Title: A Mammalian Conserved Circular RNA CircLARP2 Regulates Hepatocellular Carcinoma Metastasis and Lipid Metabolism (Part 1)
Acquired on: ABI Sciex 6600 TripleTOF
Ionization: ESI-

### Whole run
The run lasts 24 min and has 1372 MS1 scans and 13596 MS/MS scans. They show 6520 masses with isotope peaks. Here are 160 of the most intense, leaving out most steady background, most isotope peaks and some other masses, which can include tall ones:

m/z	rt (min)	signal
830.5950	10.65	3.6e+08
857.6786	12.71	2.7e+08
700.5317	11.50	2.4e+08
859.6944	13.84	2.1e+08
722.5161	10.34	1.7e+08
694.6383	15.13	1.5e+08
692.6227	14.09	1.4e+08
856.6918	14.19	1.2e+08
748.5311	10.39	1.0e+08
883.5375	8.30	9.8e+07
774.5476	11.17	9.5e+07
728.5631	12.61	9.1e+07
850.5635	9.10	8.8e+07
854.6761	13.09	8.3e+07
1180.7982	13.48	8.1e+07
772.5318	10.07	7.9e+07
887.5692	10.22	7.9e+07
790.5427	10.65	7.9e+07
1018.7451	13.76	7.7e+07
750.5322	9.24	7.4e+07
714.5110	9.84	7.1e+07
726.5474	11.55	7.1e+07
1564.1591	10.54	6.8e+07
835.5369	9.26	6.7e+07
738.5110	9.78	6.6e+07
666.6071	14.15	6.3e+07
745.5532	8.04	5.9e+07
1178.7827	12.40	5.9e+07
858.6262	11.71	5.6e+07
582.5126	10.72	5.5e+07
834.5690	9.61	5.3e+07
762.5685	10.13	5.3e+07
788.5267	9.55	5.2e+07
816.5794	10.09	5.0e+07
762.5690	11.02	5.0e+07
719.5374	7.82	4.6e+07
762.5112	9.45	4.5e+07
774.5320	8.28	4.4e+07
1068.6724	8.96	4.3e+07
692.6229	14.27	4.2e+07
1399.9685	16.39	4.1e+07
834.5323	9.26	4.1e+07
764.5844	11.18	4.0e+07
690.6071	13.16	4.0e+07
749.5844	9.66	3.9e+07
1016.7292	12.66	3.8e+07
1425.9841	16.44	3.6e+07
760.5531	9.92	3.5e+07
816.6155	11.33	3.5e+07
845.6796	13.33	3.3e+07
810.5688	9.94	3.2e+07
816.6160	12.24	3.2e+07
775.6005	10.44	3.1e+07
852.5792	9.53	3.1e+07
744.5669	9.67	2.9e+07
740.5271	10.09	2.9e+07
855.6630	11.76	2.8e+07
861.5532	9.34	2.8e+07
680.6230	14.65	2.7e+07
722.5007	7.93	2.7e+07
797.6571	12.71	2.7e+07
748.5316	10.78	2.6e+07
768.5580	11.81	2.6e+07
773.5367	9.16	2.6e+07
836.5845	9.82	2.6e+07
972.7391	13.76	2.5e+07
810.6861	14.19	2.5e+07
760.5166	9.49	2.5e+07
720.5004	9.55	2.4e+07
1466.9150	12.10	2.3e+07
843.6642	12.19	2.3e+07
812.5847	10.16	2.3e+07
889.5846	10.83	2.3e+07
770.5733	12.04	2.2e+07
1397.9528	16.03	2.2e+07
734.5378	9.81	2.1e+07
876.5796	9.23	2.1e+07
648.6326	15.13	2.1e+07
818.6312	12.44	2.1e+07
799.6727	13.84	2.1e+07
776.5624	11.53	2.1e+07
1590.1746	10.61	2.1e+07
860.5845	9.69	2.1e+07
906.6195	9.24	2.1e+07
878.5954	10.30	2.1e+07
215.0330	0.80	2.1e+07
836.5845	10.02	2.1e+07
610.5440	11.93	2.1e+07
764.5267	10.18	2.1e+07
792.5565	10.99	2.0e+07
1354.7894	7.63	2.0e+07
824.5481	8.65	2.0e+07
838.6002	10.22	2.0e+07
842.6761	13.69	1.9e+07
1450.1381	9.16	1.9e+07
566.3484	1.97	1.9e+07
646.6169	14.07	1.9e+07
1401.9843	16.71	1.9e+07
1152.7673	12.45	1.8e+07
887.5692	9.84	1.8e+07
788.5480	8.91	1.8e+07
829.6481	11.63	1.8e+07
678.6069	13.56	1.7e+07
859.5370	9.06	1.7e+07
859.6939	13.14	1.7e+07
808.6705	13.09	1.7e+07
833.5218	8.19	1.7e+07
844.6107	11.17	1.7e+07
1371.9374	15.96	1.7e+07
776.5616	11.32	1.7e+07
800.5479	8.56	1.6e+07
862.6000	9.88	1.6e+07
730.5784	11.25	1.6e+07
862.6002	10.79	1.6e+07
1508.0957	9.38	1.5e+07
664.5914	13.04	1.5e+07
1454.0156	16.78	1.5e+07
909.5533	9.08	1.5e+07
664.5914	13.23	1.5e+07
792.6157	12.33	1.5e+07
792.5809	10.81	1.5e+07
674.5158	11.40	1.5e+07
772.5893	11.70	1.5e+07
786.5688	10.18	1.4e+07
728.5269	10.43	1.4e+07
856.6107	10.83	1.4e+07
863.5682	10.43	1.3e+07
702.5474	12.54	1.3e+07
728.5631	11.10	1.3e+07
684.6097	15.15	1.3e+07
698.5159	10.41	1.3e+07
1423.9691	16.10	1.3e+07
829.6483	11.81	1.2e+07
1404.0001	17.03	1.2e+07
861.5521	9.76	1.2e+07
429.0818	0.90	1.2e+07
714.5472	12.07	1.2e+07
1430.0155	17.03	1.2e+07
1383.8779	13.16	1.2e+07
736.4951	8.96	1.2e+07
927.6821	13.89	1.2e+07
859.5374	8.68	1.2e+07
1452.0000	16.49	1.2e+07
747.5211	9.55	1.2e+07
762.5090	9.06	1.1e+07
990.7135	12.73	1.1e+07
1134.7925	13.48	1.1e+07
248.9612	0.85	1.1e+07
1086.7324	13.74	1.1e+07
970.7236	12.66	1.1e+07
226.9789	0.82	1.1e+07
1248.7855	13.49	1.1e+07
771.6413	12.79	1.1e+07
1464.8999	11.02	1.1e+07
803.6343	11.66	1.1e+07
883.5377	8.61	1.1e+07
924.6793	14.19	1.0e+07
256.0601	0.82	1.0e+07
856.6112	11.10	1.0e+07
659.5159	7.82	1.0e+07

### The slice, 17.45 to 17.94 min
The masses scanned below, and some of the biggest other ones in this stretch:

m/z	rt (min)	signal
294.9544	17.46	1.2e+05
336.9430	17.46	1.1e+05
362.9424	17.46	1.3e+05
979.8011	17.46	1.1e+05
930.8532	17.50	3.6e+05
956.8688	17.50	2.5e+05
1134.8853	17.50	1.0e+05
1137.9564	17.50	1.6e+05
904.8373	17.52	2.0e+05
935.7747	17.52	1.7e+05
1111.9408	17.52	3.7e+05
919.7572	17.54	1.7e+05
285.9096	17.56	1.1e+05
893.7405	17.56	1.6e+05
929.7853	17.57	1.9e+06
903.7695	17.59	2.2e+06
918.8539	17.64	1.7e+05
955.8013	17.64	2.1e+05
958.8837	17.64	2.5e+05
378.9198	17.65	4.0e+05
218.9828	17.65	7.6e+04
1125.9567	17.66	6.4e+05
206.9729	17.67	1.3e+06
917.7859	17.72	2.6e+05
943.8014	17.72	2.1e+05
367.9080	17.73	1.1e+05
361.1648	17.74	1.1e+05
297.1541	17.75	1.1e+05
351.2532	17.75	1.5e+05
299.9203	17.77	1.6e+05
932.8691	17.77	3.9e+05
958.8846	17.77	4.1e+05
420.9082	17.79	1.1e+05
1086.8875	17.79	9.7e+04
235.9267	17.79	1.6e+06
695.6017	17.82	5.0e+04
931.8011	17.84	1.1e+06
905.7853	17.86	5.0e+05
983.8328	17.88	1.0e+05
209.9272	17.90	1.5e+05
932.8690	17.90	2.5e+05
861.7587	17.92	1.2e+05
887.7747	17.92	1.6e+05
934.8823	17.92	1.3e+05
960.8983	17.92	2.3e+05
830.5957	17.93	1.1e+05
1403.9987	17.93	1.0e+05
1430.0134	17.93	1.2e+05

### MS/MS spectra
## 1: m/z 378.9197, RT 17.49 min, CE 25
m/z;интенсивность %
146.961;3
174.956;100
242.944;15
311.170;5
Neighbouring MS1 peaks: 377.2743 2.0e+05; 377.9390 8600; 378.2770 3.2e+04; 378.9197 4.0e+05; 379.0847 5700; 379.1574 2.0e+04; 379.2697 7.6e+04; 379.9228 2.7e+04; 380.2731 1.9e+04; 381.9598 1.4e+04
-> Reads as inorganic or metal-containing ion. (p = 0.80)

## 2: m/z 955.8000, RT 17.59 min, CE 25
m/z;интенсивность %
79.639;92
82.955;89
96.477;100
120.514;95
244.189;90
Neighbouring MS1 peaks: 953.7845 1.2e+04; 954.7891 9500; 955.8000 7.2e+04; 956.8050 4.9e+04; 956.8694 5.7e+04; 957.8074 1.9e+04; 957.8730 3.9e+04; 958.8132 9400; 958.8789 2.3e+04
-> The ion is C60H107O8-. A better scan would help confirm this. Some main peaks are unassigned, so the spectrum may be mixed.

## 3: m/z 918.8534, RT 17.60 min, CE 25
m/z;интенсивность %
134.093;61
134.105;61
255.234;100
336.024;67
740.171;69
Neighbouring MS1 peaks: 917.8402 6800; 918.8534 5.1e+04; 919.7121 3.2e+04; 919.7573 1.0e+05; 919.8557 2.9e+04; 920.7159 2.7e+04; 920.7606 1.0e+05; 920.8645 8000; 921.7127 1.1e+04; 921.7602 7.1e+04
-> Tentative composition C58H112NO6-. Some main peaks are unassigned, so the spectrum may be mixed.

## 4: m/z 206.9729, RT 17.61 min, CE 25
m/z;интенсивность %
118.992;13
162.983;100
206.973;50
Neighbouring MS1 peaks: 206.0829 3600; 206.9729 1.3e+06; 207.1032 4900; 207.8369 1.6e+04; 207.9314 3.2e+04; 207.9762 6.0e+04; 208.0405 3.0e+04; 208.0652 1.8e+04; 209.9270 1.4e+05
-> Reads as inorganic or metal-containing ion. A better scan would help confirm this. (p = 0.78)

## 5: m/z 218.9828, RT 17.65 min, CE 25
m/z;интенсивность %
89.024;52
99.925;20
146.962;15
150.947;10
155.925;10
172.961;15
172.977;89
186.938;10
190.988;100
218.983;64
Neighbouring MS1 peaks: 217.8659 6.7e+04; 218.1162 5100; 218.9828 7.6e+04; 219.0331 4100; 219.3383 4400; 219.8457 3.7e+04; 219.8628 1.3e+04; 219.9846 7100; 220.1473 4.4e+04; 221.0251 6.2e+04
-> Reads as inorganic or metal-containing ion. (p = 0.80)

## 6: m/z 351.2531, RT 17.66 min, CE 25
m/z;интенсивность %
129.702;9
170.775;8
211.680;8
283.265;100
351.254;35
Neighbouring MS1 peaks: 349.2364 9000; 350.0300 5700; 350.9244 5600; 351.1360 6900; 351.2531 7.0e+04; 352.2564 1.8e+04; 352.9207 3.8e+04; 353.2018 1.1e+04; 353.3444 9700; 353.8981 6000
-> Tentative composition C19H36NaO4-. Another ion of the same compound would help confirm this. (p = 0.90).
Fragment ions:
- 283.265 C18H35O2-
- 351.254 C19H36NaO4- (precursor)

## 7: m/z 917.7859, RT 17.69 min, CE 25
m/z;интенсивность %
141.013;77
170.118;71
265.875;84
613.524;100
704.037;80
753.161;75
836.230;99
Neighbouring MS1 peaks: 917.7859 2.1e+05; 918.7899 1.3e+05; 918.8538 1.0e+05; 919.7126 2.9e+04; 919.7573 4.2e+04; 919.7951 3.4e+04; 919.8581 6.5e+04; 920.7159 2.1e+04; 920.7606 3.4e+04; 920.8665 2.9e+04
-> Tentative composition C57H105O8-. Some main peaks are unassigned, so the spectrum may be mixed.

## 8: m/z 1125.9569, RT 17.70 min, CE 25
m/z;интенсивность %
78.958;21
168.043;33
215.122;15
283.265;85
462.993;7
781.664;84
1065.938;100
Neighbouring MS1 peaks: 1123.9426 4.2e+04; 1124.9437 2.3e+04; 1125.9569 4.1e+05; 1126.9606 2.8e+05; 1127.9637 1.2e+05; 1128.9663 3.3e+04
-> Tentatively CCCCCCCCCCCCCC=CC(OC(=O)CCCCCCCCCCCCCCCCC)C(COP(=O)([O-])OCC[N+](C)(C)C)NC(=O)CCCCCCCCCCCCCCCCCCCCCCC or a related isomer (C65H129N2O7P, [M+HCOO]-). (p = 0.51).
Ranked candidates for C65H129N2O7P [M+HCOO]-:
- CCCCCCCCCCCCCC=CC(OC(=O)CCCCCCCCCCCCCCCCC)C(COP(=O)([O-])OCC[N+](C)(C)C)NC(=O)CCCCCCCCCCCCCCCCCCCCCCC, p=0.16
- CCCCCCCCCCCC=CC(OC(=O)CCCCCCCCCCCCCCCCC)C(COP(=O)([O-])OCC[N+](C)(C)C)NC(=O)CCCCCCCCCCCCCCCCCCCCCCCCC, p=0.07
- something else, p=0.77
Fragment ions:
- 168.043 C8H8O4-•
- 283.265 C18H35O2-
- 781.664 C46H90N2O5P-
- 1065.938 C64H126N2O7P-

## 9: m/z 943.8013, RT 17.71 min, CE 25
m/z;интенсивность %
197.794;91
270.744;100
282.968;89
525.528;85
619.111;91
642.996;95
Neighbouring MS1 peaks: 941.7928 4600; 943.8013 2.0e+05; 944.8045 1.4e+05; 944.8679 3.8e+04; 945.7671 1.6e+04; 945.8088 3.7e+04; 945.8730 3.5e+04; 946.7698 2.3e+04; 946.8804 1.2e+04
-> The ion is C59H107O8-. Some main peaks are unassigned, so the spectrum may be mixed.

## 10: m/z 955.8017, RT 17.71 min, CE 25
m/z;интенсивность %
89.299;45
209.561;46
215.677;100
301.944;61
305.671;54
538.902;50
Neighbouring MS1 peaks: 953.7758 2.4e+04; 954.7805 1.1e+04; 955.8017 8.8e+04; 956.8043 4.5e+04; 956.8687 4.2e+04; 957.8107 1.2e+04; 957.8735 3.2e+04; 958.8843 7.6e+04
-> The ion is C60H107O8-. Some main peaks are unassigned, so the spectrum may be mixed.

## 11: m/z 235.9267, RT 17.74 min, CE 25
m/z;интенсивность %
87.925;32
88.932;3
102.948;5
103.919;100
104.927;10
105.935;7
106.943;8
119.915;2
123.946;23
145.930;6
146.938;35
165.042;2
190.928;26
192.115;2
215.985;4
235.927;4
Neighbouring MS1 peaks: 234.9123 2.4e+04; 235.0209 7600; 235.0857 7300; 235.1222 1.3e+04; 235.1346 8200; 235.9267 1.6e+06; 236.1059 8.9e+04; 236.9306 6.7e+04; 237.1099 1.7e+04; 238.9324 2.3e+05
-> Reads as inorganic or metal-containing ion. (p = 0.80)

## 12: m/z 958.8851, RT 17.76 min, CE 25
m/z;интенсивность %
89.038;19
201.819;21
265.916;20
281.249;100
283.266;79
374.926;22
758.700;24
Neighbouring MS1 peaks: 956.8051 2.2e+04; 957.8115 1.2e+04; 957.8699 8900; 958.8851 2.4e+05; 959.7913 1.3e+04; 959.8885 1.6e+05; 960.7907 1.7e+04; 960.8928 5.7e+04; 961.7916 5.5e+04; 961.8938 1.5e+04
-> Tentative composition C61H116NO6-. (p = 0.65).
Fragment ions:
- 281.249 C18H33O2-
- 283.266 C18H35O2-

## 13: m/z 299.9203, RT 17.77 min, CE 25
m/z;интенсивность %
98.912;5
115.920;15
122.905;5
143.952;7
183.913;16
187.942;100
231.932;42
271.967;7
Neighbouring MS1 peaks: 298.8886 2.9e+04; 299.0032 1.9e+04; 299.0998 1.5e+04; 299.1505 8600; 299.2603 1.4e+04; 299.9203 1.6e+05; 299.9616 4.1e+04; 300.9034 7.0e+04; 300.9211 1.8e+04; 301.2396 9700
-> Reads as inorganic or metal-containing ion. (p = 0.80)

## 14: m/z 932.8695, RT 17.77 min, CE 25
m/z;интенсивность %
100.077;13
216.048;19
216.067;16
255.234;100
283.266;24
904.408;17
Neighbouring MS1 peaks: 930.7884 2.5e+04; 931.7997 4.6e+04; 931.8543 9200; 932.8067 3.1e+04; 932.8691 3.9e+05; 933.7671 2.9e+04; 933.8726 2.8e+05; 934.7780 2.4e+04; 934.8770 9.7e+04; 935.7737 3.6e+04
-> Tentative composition C59H114NO6-. (p = 0.51).
Fragment ions:
- 100.077 C5H10NO-
- 255.234 C16H31O2-
- 283.266 C18H35O2-

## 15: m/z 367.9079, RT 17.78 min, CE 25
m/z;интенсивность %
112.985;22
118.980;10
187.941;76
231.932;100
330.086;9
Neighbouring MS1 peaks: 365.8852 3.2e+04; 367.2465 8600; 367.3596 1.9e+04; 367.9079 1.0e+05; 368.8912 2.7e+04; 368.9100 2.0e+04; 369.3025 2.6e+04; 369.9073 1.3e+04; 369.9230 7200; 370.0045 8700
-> Reads as inorganic or metal-containing ion. (p = 0.80)

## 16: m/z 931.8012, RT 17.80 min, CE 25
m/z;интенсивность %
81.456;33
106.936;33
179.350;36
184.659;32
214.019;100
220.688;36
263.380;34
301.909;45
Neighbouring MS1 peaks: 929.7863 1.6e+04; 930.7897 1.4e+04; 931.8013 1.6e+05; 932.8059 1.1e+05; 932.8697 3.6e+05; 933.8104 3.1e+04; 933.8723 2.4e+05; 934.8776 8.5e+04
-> Tentative composition C58H107O8-. Some main peaks are unassigned, so the spectrum may be mixed.

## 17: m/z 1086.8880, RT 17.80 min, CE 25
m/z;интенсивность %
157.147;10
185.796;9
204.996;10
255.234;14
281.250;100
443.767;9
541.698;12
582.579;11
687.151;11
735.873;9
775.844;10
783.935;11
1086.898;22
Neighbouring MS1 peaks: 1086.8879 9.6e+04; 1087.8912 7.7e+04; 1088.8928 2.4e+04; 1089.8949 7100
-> Likely the lipid PC 58:5 (C66H122NO8P, [M-H]-). A better scan would help confirm this. (p = 0.72).
Fragment ions:
- 255.234 C16H31O2-
- 281.250 C18H33O2-
- 1086.898 C66H121NO8P- (precursor)

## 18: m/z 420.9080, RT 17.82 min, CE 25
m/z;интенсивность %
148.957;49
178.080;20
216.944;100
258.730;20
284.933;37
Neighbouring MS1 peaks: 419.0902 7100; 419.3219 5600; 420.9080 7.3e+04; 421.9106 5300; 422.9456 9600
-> Reads as inorganic or metal-containing ion. (p = 0.65)

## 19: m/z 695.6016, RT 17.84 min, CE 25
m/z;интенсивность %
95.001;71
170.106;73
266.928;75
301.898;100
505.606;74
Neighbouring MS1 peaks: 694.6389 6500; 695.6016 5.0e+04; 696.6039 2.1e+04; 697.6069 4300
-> Tentative composition C46H79O4-. A better scan would help confirm this. Some main peaks are unassigned, so the spectrum may be mixed.

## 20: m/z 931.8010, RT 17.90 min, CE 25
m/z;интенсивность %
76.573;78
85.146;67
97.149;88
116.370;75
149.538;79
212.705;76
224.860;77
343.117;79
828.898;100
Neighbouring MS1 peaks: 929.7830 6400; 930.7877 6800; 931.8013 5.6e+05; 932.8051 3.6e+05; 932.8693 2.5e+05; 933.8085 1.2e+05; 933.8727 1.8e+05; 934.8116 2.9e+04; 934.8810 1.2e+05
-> Tentative composition C58H107O8-. Some main peaks are unassigned, so the spectrum may be mixed.

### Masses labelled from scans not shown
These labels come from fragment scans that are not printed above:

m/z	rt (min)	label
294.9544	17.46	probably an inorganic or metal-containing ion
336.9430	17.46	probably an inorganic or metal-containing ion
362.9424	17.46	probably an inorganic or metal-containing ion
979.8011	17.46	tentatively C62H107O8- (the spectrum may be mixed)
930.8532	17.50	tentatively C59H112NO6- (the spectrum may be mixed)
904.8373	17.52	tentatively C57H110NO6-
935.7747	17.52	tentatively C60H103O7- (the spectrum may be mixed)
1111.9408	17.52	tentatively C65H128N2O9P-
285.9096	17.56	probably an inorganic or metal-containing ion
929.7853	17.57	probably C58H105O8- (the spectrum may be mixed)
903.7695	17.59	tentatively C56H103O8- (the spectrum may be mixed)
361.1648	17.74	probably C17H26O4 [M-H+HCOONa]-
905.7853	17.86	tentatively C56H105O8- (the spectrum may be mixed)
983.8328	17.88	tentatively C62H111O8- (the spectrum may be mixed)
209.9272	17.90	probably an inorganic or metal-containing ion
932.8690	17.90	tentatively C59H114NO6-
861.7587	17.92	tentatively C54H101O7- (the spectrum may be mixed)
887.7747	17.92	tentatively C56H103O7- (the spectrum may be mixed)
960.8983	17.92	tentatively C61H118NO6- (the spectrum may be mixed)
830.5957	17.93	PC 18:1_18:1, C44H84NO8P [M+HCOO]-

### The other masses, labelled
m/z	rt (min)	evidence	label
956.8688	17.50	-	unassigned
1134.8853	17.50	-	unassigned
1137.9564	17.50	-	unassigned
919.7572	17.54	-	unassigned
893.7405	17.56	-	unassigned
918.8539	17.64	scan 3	tentatively C58H112NO6- (the spectrum may be mixed)
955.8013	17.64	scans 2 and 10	probably C60H107O8- (the spectrum may be mixed)
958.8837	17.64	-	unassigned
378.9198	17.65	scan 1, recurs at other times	probably an inorganic or metal-containing ion (perhaps background, or a peak's tail)
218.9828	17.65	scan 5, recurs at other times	probably an inorganic or metal-containing ion (perhaps background, or a peak's tail)
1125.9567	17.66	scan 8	tentatively CCCCCCCCCCCCCC=CC(OC(=O)CCCCCCCCCCCCCCCCC)C(COP(=O)([O-])OCC[N+](C)(C)C)NC(=O)CCCCCCCCCCCCCCCCCCCCCCC or an isomer, C65H129N2O7P [M+HCOO]-
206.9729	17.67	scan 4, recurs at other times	probably an inorganic or metal-containing ion (perhaps background, or a peak's tail)
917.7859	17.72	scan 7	tentatively C57H105O8- (the spectrum may be mixed)
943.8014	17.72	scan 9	probably C59H107O8- (the spectrum may be mixed)
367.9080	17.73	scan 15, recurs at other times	probably an inorganic or metal-containing ion (perhaps background, or a peak's tail)
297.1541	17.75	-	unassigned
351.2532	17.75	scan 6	tentatively C19H36NaO4-
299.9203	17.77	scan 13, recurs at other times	probably an inorganic or metal-containing ion (perhaps background, or a peak's tail)
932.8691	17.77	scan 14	tentatively C59H114NO6-
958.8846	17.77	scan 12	tentatively C61H116NO6-
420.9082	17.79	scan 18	probably an inorganic or metal-containing ion
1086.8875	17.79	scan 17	likely PC 58:5, C66H122NO8P [M-H]-
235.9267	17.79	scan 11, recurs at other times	probably an inorganic or metal-containing ion (perhaps background, or a peak's tail)
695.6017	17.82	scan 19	tentatively C46H79O4- (the spectrum may be mixed)
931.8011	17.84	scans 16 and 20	tentatively C58H107O8- (the spectrum may be mixed)
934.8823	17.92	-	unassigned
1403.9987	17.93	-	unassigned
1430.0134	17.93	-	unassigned